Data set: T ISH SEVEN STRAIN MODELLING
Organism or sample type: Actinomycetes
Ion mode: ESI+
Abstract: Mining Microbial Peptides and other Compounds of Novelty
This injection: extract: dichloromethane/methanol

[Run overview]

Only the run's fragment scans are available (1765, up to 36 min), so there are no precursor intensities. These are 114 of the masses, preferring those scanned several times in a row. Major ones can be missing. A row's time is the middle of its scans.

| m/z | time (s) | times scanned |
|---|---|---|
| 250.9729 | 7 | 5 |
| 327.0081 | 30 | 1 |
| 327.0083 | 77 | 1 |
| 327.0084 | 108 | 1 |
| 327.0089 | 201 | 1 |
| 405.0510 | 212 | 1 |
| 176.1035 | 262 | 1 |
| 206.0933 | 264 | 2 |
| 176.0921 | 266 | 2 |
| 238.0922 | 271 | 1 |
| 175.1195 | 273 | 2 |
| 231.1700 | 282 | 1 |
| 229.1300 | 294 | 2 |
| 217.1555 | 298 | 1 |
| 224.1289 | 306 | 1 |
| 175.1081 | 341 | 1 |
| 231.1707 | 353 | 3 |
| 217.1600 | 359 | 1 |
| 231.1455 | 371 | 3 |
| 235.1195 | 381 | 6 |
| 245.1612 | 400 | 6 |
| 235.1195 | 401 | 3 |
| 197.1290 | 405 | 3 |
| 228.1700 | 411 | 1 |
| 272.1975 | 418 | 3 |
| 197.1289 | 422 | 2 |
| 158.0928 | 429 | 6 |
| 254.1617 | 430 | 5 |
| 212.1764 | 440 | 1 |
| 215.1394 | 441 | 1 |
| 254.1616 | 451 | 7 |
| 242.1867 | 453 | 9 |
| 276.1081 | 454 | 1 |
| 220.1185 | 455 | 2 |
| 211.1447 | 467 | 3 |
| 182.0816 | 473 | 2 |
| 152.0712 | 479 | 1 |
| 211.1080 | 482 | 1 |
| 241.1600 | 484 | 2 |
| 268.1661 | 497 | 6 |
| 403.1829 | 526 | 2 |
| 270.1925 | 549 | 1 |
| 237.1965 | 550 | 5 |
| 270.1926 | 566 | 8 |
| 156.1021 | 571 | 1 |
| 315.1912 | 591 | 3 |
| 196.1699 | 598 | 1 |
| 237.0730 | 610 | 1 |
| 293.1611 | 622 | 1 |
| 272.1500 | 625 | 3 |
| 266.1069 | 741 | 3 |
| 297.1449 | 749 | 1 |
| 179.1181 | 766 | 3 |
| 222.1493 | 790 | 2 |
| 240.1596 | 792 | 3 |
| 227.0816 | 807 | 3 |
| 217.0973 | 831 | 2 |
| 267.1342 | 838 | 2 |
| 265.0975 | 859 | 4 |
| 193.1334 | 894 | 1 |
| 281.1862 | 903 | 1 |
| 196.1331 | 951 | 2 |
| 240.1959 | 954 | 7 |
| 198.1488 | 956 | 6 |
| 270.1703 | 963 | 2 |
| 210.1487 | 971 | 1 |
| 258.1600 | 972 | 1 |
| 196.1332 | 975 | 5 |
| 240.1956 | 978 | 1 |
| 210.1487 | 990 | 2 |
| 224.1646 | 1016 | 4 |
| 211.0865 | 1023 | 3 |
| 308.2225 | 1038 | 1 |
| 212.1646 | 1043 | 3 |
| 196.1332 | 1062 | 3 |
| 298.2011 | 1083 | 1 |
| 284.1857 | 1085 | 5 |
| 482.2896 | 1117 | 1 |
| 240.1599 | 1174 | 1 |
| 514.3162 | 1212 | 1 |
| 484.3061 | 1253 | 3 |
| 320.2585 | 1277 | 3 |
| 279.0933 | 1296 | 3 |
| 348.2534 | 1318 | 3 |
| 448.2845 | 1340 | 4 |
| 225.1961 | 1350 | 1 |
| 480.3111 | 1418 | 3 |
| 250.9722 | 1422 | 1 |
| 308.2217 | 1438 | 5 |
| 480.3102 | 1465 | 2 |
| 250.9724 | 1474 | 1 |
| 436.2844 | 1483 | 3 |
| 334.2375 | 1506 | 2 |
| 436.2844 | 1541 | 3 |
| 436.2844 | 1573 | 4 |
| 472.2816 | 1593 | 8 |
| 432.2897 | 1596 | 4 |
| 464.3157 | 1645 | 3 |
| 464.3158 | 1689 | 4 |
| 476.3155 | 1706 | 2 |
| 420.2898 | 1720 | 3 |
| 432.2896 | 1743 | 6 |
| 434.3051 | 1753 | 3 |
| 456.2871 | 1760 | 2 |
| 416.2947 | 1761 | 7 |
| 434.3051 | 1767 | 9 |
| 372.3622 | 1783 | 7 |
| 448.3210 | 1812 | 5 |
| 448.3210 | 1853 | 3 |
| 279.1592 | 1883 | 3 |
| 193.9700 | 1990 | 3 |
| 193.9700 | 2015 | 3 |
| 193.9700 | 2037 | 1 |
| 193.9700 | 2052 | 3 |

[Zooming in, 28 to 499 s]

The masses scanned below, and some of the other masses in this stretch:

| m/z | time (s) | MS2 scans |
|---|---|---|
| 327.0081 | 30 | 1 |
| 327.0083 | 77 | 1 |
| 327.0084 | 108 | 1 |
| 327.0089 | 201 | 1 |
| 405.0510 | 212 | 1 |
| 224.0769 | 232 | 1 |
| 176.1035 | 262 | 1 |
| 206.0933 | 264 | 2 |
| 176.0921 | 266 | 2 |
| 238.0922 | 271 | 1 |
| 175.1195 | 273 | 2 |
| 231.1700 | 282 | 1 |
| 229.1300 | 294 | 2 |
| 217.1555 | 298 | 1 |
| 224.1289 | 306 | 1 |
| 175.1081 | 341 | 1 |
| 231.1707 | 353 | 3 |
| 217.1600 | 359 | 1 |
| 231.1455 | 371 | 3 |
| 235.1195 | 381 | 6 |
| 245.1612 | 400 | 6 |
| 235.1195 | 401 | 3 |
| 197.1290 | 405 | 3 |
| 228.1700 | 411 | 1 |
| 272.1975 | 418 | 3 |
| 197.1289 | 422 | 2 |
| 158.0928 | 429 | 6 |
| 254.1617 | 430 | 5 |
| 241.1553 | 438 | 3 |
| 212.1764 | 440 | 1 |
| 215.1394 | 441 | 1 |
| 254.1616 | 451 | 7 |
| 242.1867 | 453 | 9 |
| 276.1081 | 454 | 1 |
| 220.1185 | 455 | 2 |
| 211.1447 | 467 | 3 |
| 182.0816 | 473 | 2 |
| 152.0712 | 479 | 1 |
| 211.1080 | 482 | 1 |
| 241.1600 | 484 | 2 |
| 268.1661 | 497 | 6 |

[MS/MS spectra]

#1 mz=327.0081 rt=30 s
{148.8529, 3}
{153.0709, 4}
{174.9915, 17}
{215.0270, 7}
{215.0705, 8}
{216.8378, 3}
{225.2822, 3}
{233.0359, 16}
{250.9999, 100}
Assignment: Ion formula probably C9H19Cl3O4P+.

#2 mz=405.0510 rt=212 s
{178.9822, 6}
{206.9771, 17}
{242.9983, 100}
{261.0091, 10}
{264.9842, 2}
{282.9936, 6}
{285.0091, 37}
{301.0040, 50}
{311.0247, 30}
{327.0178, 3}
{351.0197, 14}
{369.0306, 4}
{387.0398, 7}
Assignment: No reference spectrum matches. Formula candidates: C11H17O16+, score 0.88. Assuming C11H17O16+: assigned product ions: 387.0398 C11H15O15+, 351.0197 C11H11O13+, 311.0247 C9H11O12+, 285.0091 C7H9O12+, 282.9936 C7H7O12+, 206.9771 C5H3O9+, 178.9822 C4H3O8+. Mass differences fit 3 H2O to 351.0197, C6H10O5 to 242.9983.

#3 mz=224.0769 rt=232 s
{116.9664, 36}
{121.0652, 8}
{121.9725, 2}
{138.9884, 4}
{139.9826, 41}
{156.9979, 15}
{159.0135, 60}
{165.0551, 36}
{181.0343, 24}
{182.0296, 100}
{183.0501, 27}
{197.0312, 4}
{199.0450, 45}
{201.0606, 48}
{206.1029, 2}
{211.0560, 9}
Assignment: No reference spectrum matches. Formula: undetermined. Mass differences fit C3H6 to 182.0296.

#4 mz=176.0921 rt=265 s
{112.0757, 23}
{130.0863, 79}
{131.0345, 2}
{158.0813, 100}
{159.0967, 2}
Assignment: C7H14NO4+; most likely C7H13NO4 as [M+H]+. No structure assigned. Likely class: Carboxylic acids and derivatives.
Annotated peaks: m/z 158.0813 C7H12NO3+ (H2O lost) | m/z 130.0863 C6H12NO2+ (CH2O2 lost) | m/z 112.0757 C6H10NO+ (CH2O2 + H2O lost)
Ranked candidates for C7H13NO4 [M+H]+: 2-(dimethylamino)pentanedioic acid, CN(C)C(CCC(=O)O)C(=O)O, p=0.18 | 2-(ethylamino)pentanedioic acid, CCNC(CCC(=O)O)C(=O)O, p=0.03 | not listed, p=0.79

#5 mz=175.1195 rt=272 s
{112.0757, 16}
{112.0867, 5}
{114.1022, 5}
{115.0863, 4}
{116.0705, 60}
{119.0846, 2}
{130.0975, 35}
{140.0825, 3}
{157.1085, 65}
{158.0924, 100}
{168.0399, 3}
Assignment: [M+H]+ of C6H14N4O2, probably Arginine, NC(N)=NCCCC(N)C(=O)O. Likely class: Carboxylic acids and derivatives.
Annotated peaks: m/z 158.0924 C6H12N3O2+ (NH3 lost) | m/z 157.1085 C6H13N4O+ (H2O lost) | m/z 130.0975 C5H12N3O+ (CH3NO lost) | m/z 116.0705 C5H10NO2+ (piece *CCCC(N)C(=O)O) | m/z 115.0863 C5H11N2O+ (CH4N2O lost) | m/z 114.1022 C5H12N3+ (CH3NO2 lost) | m/z 112.0867 C5H10N3+ (CH5NO2 lost)
Ranked candidates for C6H14N4O2 [M+H]+: Arginine, NC(N)=NCCCC(N)C(=O)O, p=0.87 | not listed, p=0.13

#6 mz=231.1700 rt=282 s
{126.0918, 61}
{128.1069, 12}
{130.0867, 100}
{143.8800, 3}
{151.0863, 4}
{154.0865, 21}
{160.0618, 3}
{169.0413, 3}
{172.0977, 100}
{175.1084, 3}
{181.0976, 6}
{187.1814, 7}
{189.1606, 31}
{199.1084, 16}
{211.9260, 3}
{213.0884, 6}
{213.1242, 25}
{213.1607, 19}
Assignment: C11H23N2O3+; most likely C11H22N2O3 as [M+H]+. No structure assigned. Likely class: Carboxylic acids and derivatives.
Annotated peaks: m/z 213.1607 C11H21N2O2+ (H2O lost) | m/z 189.1606 C9H21N2O2+ (C2H2O lost) | m/z 187.1814 C10H23N2O+ (CO2 lost) | m/z 172.0977 C8H14NO3+ (C3H9N lost) | m/z 154.0865 C8H12NO2+ | m/z 130.0867 C6H12NO2+ | m/z 128.1069 C7H14NO+ | m/z 126.0918 C7H12NO+
Ranked candidates for C11H22N2O3 [M+H]+: 2-acetamido-6-(propylamino)hexanoic acid, CCCNCCCCC(NC(C)=O)C(=O)O, p=0.08 | 2-acetamido-6-(propan-2-ylamino)hexanoic acid, CC(=O)NC(CCCCNC(C)C)C(=O)O, p=0.03 | not listed, p=0.89

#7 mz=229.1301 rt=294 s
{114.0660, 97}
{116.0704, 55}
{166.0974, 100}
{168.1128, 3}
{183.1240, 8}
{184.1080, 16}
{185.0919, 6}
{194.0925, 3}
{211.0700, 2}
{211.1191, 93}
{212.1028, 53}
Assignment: C9H17N4O3+; most likely C9H16N4O3 as [M+H]+. No structure assigned. Likely class: Carboxylic acids and derivatives.
Annotated peaks: m/z 212.1028 C9H14N3O3+ (NH3 lost) | m/z 211.1191 C9H15N4O2+ (H2O lost) | m/z 185.0919 C8H13N2O3+ (CH4N2 lost) | m/z 184.1080 C8H14N3O2+ (CH3NO lost) | m/z 183.1240 C8H15N4O+ (CH2O2 lost) | m/z 166.0974 C8H12N3O+ (CH5NO2 lost) | m/z 116.0704 C5H10NO2+ | m/z 114.0660 C4H8N3O+

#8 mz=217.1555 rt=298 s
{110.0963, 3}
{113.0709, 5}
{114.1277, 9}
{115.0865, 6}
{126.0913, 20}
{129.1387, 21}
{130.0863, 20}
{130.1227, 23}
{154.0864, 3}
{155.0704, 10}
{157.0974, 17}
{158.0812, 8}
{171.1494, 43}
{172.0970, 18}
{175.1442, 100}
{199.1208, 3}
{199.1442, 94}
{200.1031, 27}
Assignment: C10H21N2O3+; most likely C10H20N2O3 as [M+H]+. No structure assigned.
Annotated peaks: m/z 199.1442 C10H19N2O2+ (H2O lost) | m/z 175.1442 C8H19N2O2+ (C2H2O lost) | m/z 172.0970 C8H14NO3+ (C2H7N lost) | m/z 171.1494 C9H19N2O+ (CH2O2 lost) | m/z 158.0812 C7H12NO3+ (C3H9N lost) | m/z 157.0974 C7H13N2O2+ (C3H8O lost) | m/z 130.1227 C7H16NO+ (C3H5NO2 lost) | m/z 130.0863 C6H12NO2+ (C4H9NO lost) | m/z 129.1387 C7H17N2+ (C3H4O3 lost) | m/z 126.0913 C7H12NO+ (C3H9NO2 lost) | m/z 115.0865 C5H11N2O+ | m/z 114.1277 C7H16N+ | m/z 113.0709 C5H9N2O+
Ranked candidates for C10H20N2O3 [M+H]+: N2-acetyl,N6,N6-dimethyllysine, CC(=O)NC(CCCCN(C)C)C(=O)O, p=0.20 | not listed, p=0.80

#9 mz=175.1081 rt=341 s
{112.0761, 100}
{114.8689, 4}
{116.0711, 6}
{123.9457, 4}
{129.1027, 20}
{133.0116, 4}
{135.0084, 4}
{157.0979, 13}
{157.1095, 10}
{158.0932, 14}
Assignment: C7H15N2O3+; most likely C7H14N2O3 as [M+H]+. No structure assigned.
Annotated peaks: m/z 157.0979 C7H13N2O2+ (H2O lost) | m/z 129.1027 C6H13N2O+ (CH2O2 lost) | m/z 116.0711 C5H10NO2+ (C2H5NO lost) | m/z 112.0761 C6H10NO+ (CH5NO2 lost)
Ranked candidates for C7H14N2O3 [M+H]+: N-epsilon-Formyl-L-lysine, NC(CCCCNC=O)C(=O)O, p=0.12 | not listed, p=0.88

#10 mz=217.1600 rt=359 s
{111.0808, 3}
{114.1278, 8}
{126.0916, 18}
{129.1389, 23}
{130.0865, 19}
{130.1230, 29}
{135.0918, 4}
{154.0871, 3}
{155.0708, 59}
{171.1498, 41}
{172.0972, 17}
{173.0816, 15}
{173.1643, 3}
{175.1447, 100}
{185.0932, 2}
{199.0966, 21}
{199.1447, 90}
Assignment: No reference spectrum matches. Formula: undetermined.

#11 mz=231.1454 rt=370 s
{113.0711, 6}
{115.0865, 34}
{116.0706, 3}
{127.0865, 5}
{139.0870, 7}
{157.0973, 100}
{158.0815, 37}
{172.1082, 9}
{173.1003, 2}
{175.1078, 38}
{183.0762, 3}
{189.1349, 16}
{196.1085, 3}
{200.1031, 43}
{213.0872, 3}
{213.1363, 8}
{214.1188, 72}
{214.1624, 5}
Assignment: C9H19N4O3+; most likely C9H18N4O3 as [M+H]+. No structure assigned. Likely class: Carboxylic acids and derivatives.
Annotated peaks: m/z 214.1188 C9H16N3O3+ (NH3 lost) | m/z 200.1031 C8H14N3O3+ (CH5N lost) | m/z 189.1349 C7H17N4O2+ (C2H2O lost) | m/z 175.1078 C7H15N2O3+ (C2H4N2 lost) | m/z 172.1082 C7H14N3O2+ (C2H5NO lost) | m/z 158.0815 C7H12NO3+ (C2H7N3 lost) | m/z 157.0973 C7H13N2O2+ (C2H6N2O lost) | m/z 139.0870 C7H11N2O+ (C2H8N2O2 lost) | m/z 127.0865 C6H11N2O+ | m/z 115.0865 C5H11N2O+ | m/z 113.0711 C5H9N2O+

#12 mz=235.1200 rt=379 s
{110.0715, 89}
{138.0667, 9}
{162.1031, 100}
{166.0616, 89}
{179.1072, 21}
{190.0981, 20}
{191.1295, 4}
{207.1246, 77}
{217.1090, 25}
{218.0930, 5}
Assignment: Level 3: C11H14N4O2 | [M+H]+ | Cyclo(his-pro) or isomer | O=C1NC(Cc2cnc[nH]2)C(=O)N2CCCC12.
Annotated peaks: m/z 217.1090 C11H13N4O+ (H2O lost) | m/z 207.1246 C10H15N4O+ (CO lost) | m/z 190.0981 C10H12N3O+ (CH3NO lost) | m/z 166.0616 C7H8N3O2+ (C4H7N lost) | m/z 162.1031 C9H12N3+ (C2H3NO2 lost) | m/z 138.0667 C6H8N3O+ (C5H7NO lost) | m/z 110.0715 C5H8N3+

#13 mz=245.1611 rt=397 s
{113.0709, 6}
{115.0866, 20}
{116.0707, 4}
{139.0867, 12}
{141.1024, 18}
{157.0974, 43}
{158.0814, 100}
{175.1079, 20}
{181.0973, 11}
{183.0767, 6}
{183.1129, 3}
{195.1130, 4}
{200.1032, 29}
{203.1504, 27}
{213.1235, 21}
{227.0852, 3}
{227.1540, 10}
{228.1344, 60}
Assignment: C10H21N4O3+; most likely C10H20N4O3 as [M+H]+. No structure assigned.
Annotated peaks: m/z 228.1344 C10H18N3O3+ (NH3 lost) | m/z 203.1504 C8H19N4O2+ (C2H2O lost) | m/z 200.1032 C8H14N3O3+ (C2H7N lost) | m/z 181.0973 C9H13N2O2+ | m/z 175.1079 C7H15N2O3+ (C3H6N2 lost) | m/z 158.0814 C7H12NO3+ (C3H9N3 lost) | m/z 157.0974 C7H13N2O2+ (C3H8N2O lost) | m/z 141.1024 C7H13N2O+ | m/z 139.0867 C7H11N2O+ | m/z 115.0866 C5H11N2O+ | m/z 113.0709 C5H9N2O+
Ranked candidates for C10H20N4O3 [M+H]+: CC(=O)NC(CCCNC(=N)N(C)C)C(=O)O (in silico), p=0.11 | CCNC(N)=NCCCC(NC(C)=O)C(=O)O, p=0.07 | CN=C(NC)NCCCC(NC(C)=O)C(=O)O (in silico), p=0.04 | not listed, p=0.78

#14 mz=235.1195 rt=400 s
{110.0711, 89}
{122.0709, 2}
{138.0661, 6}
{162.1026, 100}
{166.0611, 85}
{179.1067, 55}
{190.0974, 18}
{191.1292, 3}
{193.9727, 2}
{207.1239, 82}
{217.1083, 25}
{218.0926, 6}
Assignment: Level 3: C11H14N4O2 | [M+H]+ | Cyclo(his-pro) or isomer | [nH]1cncc1CC1NC(=O)C2CCCN2C1=O.
Annotated peaks: m/z 217.1083 C11H13N4O+ (H2O lost) | m/z 207.1239 C10H15N4O+ (CO lost) | m/z 190.0974 C10H12N3O+ (CH3NO lost) | m/z 166.0611 C7H8N3O2+ (C4H7N lost) | m/z 162.1026 C9H12N3+ (C2H3NO2 lost) | m/z 138.0661 C6H8N3O+ (C5H7NO lost) | m/z 110.0711 C5H8N3+

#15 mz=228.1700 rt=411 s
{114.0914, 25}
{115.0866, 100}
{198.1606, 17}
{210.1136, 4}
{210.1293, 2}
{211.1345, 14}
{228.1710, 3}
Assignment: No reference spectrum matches. Formula candidates: C11H22N3O2+, score 0.44. Small ions: 115.0866 C5H11N2O+.

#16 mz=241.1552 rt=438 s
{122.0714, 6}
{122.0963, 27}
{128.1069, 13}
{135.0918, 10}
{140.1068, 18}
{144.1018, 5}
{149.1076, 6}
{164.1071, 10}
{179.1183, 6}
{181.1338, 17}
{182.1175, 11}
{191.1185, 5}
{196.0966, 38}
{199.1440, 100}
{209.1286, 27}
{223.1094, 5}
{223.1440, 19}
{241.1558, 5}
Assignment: Ion formula probably C12H21N2O3+.
Annotated peaks: m/z 241.1558 C12H21N2O3+ (precursor) | m/z 223.1440 C12H19N2O2+ (H2O lost) | m/z 209.1286 C11H17N2O2+ (CH4O lost) | m/z 199.1440 C10H19N2O2+ (C2H2O lost) | m/z 196.0966 C10H14NO3+ (C2H7N lost) | m/z 191.1185 C11H15N2O+ | m/z 182.1175 C10H16NO2+ (C2H5NO lost) | m/z 181.1338 C10H17N2O+ (C2H4O2 lost) | m/z 179.1183 C10H15N2O+ (C2H6O2 lost) | m/z 164.1071 C10H14NO+ (C2H7NO2 lost) | m/z 149.1076 C9H13N2+ (C3H8O3 lost) | m/z 144.1018 C7H14NO2+ (C5H7NO lost) | m/z 135.0918 C8H11N2+ | m/z 128.1069 C7H14NO+ | m/z 122.0963 C8H12N+

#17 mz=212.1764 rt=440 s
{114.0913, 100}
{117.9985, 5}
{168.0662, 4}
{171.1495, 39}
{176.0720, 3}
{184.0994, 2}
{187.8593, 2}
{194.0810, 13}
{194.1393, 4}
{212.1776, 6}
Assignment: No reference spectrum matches. Formula candidates: C11H22N3O+, score 0.28.

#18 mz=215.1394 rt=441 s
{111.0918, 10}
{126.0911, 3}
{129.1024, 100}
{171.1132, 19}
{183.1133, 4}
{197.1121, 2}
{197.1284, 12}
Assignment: C10H19N2O3+; most likely C10H18N2O3 as [M+H]+. No structure assigned.
Annotated peaks: m/z 197.1284 C10H17N2O2+ (H2O lost) | m/z 183.1133 C9H15N2O2+ (CH4O lost) | m/z 171.1132 C8H15N2O2+ (C2H4O lost) | m/z 129.1024 C6H13N2O+ (C4H6O2 lost) | m/z 111.0918 C6H11N2+
Ranked candidates for C10H18N2O3 [M+H]+: CC(O)CC(=O)NC1CCCCNC1=O (in silico), p=0.22 | not listed, p=0.78

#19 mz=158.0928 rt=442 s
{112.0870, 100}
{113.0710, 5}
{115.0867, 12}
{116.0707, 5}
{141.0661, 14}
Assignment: C6H12N3O2+; most likely C6H11N3O2 as [M+H]+. No structure assigned. Likely class: Carboxylic acids and derivatives.
Annotated peaks: m/z 141.0661 C6H9N2O2+ (NH3 lost) | m/z 116.0707 C5H10NO2+ (CH2N2 lost) | m/z 115.0867 C5H11N2O+ (HNCO lost) | m/z 113.0710 C5H9N2O+ (CH3NO lost) | m/z 112.0870 C5H10N3+ (CH2O2 lost)
Ranked candidates for C6H11N3O2 [M+H]+: 2-amino-5-(cyanoamino)pentanoic acid, N#CNCCCC(N)C(=O)O, p=0.39 | NC1=NCCCC(C(=O)O)N1, p=0.10 | not listed, p=0.51

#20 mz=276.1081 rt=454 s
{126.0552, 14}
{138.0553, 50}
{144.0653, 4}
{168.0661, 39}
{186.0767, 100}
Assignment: Likely N-Acetylmuramic Acid, CC(=O)NC1C(O)OC(CO)C(O)C1OC(C)C(=O)O or a close isomer (C11H19NO8, [M+H-H2O]+). Likely class: Organooxygen compounds.
Annotated peaks: m/z 186.0767 C8H12NO4+ (C3H6O3 lost) | m/z 168.0661 C8H10NO3+ | m/z 138.0553 C7H8NO2+ | m/z 126.0552 C6H8NO2+
Ranked candidates: N-Acetylmuramic Acid, CC(=O)NC1C(O)OC(CO)C(O)C1OC(C)C(=O)O as [M+H-H2O]+, p=0.36 | CC(O)=NC1C2OCC(O2)C(O)C1OC(C)C(=O)O as [M+H]+, p=0.13 | not listed, p=0.51

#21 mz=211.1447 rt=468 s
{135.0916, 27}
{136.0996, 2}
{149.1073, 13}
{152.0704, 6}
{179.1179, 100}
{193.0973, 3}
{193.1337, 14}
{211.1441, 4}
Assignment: Ion formula probably C11H19N2O2+.
Annotated peaks: m/z 211.1441 C11H19N2O2+ (precursor) | m/z 193.1337 C11H17N2O+ (H2O lost) | m/z 179.1179 C10H15N2O+ (CH4O lost) | m/z 152.0704 C8H10NO2+ (C3H9N lost) | m/z 149.1073 C9H13N2+ (C2H6O2 lost) | m/z 135.0916 C8H11N2+ (C3H8O2 lost)

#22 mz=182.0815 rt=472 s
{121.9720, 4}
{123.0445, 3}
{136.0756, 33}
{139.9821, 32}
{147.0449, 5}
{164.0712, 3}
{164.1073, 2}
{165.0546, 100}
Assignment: C9H12NO3+; most likely C9H11NO3 as [M+H]+. No structure assigned.
Annotated peaks: m/z 165.0546 C9H9O3+ (NH3 lost) | m/z 147.0449 C9H7O2+ (H2O + NH3 lost) | m/z 136.0756 C8H10NO+ (CH2O2 lost)
Ranked candidates for C9H11NO3 [M+H]+: Tyrosine, NC(Cc1ccc(O)cc1)C(=O)O, p=0.45 | 2-[(2-hydroxyphenyl)methylamino]acetic acid, O=C(O)CNCc1ccccc1O, p=0.04 | not listed, p=0.51

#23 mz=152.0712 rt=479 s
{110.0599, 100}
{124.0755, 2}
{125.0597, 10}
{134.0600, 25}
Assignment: Composition C8H10NO2+; not identified further. Possibly formed in the source.
Annotated peaks: m/z 134.0600 C8H8NO+ (H2O lost) | m/z 125.0597 C7H9O2+ (HCN lost) | m/z 110.0599 C6H8NO+ (C2H2O lost)

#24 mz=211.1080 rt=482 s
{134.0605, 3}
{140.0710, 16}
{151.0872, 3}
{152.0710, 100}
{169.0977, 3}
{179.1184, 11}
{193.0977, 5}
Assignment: [M+H]+ of C10H14N2O3; best candidate, uncertain: CC(=O)NCc1c(CO)cnc(C)c1O.
Annotated peaks: m/z 193.0977 C10H13N2O2+ (H2O lost) | m/z 152.0710 C8H10NO2+ (C2H5NO lost) | m/z 140.0710 C7H10NO2+ (C3H5NO lost)
Ranked candidates for C10H14N2O3 [M+H]+: CC(=O)NCc1c(CO)cnc(C)c1O, p=0.52 | not listed, p=0.48

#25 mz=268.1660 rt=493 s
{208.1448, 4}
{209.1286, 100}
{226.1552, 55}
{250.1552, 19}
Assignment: C13H22N3O3+; most likely C13H21N3O3 as [M+H]+. No structure assigned.
Annotated peaks: m/z 250.1552 C13H20N3O2+ (H2O lost) | m/z 226.1552 C11H20N3O2+ (C2H2O lost) | m/z 209.1286 C11H17N2O2+ (C2H5NO lost)
Ranked candidates for C13H21N3O3 [M+H]+: CC(=O)NCCCCC1NC(=O)C2CCCN2C1=O (in silico), p=0.21 | not listed, p=0.79

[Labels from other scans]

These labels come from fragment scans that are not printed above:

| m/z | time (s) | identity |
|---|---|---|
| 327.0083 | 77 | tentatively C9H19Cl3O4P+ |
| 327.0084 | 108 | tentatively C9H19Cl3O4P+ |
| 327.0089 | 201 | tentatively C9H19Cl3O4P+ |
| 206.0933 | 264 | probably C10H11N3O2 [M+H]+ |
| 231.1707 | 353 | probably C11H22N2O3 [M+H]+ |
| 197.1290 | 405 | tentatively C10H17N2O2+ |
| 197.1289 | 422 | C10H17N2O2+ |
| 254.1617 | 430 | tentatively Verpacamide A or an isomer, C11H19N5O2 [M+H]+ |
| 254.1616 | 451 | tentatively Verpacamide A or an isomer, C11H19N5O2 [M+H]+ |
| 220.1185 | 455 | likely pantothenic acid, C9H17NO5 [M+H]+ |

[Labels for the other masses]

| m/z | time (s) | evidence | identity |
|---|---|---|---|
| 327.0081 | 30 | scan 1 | tentatively C9H19Cl3O4P+ |
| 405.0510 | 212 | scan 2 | unlabelled |
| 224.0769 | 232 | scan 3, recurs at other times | unlabelled (perhaps background, or a peak's tail) |
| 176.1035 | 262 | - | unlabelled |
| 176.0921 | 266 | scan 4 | probably C7H13NO4 [M+H]+ |
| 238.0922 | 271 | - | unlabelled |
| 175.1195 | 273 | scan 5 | likely Arginine, C6H14N4O2 [M+H]+ |
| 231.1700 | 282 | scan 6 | probably C11H22N2O3 [M+H]+ |
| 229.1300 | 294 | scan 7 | probably C9H16N4O3 [M+H]+ |
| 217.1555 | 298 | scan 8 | probably C10H20N2O3 [M+H]+ |
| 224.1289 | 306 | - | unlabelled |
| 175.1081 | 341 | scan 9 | probably C7H14N2O3 [M+H]+ |
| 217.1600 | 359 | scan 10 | unlabelled |
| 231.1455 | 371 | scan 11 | probably C9H18N4O3 [M+H]+ |
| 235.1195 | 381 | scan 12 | tentatively Cyclo(his-pro) or an isomer, C11H14N4O2 [M+H]+ |
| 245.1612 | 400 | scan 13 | probably C10H20N4O3 [M+H]+ |
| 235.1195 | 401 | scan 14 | tentatively Cyclo(his-pro) or an isomer, C11H14N4O2 [M+H]+ |
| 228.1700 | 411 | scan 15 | unlabelled |
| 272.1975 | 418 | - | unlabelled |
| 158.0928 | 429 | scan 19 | probably C6H11N3O2 [M+H]+ |
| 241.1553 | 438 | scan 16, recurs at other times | tentatively C12H21N2O3+ (perhaps background, or a peak's tail) |
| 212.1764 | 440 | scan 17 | unlabelled |
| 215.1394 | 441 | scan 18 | probably C10H18N2O3 [M+H]+ |
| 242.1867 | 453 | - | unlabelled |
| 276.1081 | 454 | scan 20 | likely N-Acetylmuramic Acid or an isomer, C11H19NO8 [M+H-H2O]+ |
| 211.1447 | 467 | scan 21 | tentatively C11H19N2O2+ |
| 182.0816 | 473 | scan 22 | probably C9H11NO3 [M+H]+ |
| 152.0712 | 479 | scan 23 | C8H10NO2+ |
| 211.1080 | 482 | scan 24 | tentatively CC(=O)NCc1c(CO)cnc(C)c1O, C10H14N2O3 [M+H]+ |
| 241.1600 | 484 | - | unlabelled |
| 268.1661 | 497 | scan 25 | probably C13H21N3O3 [M+H]+ |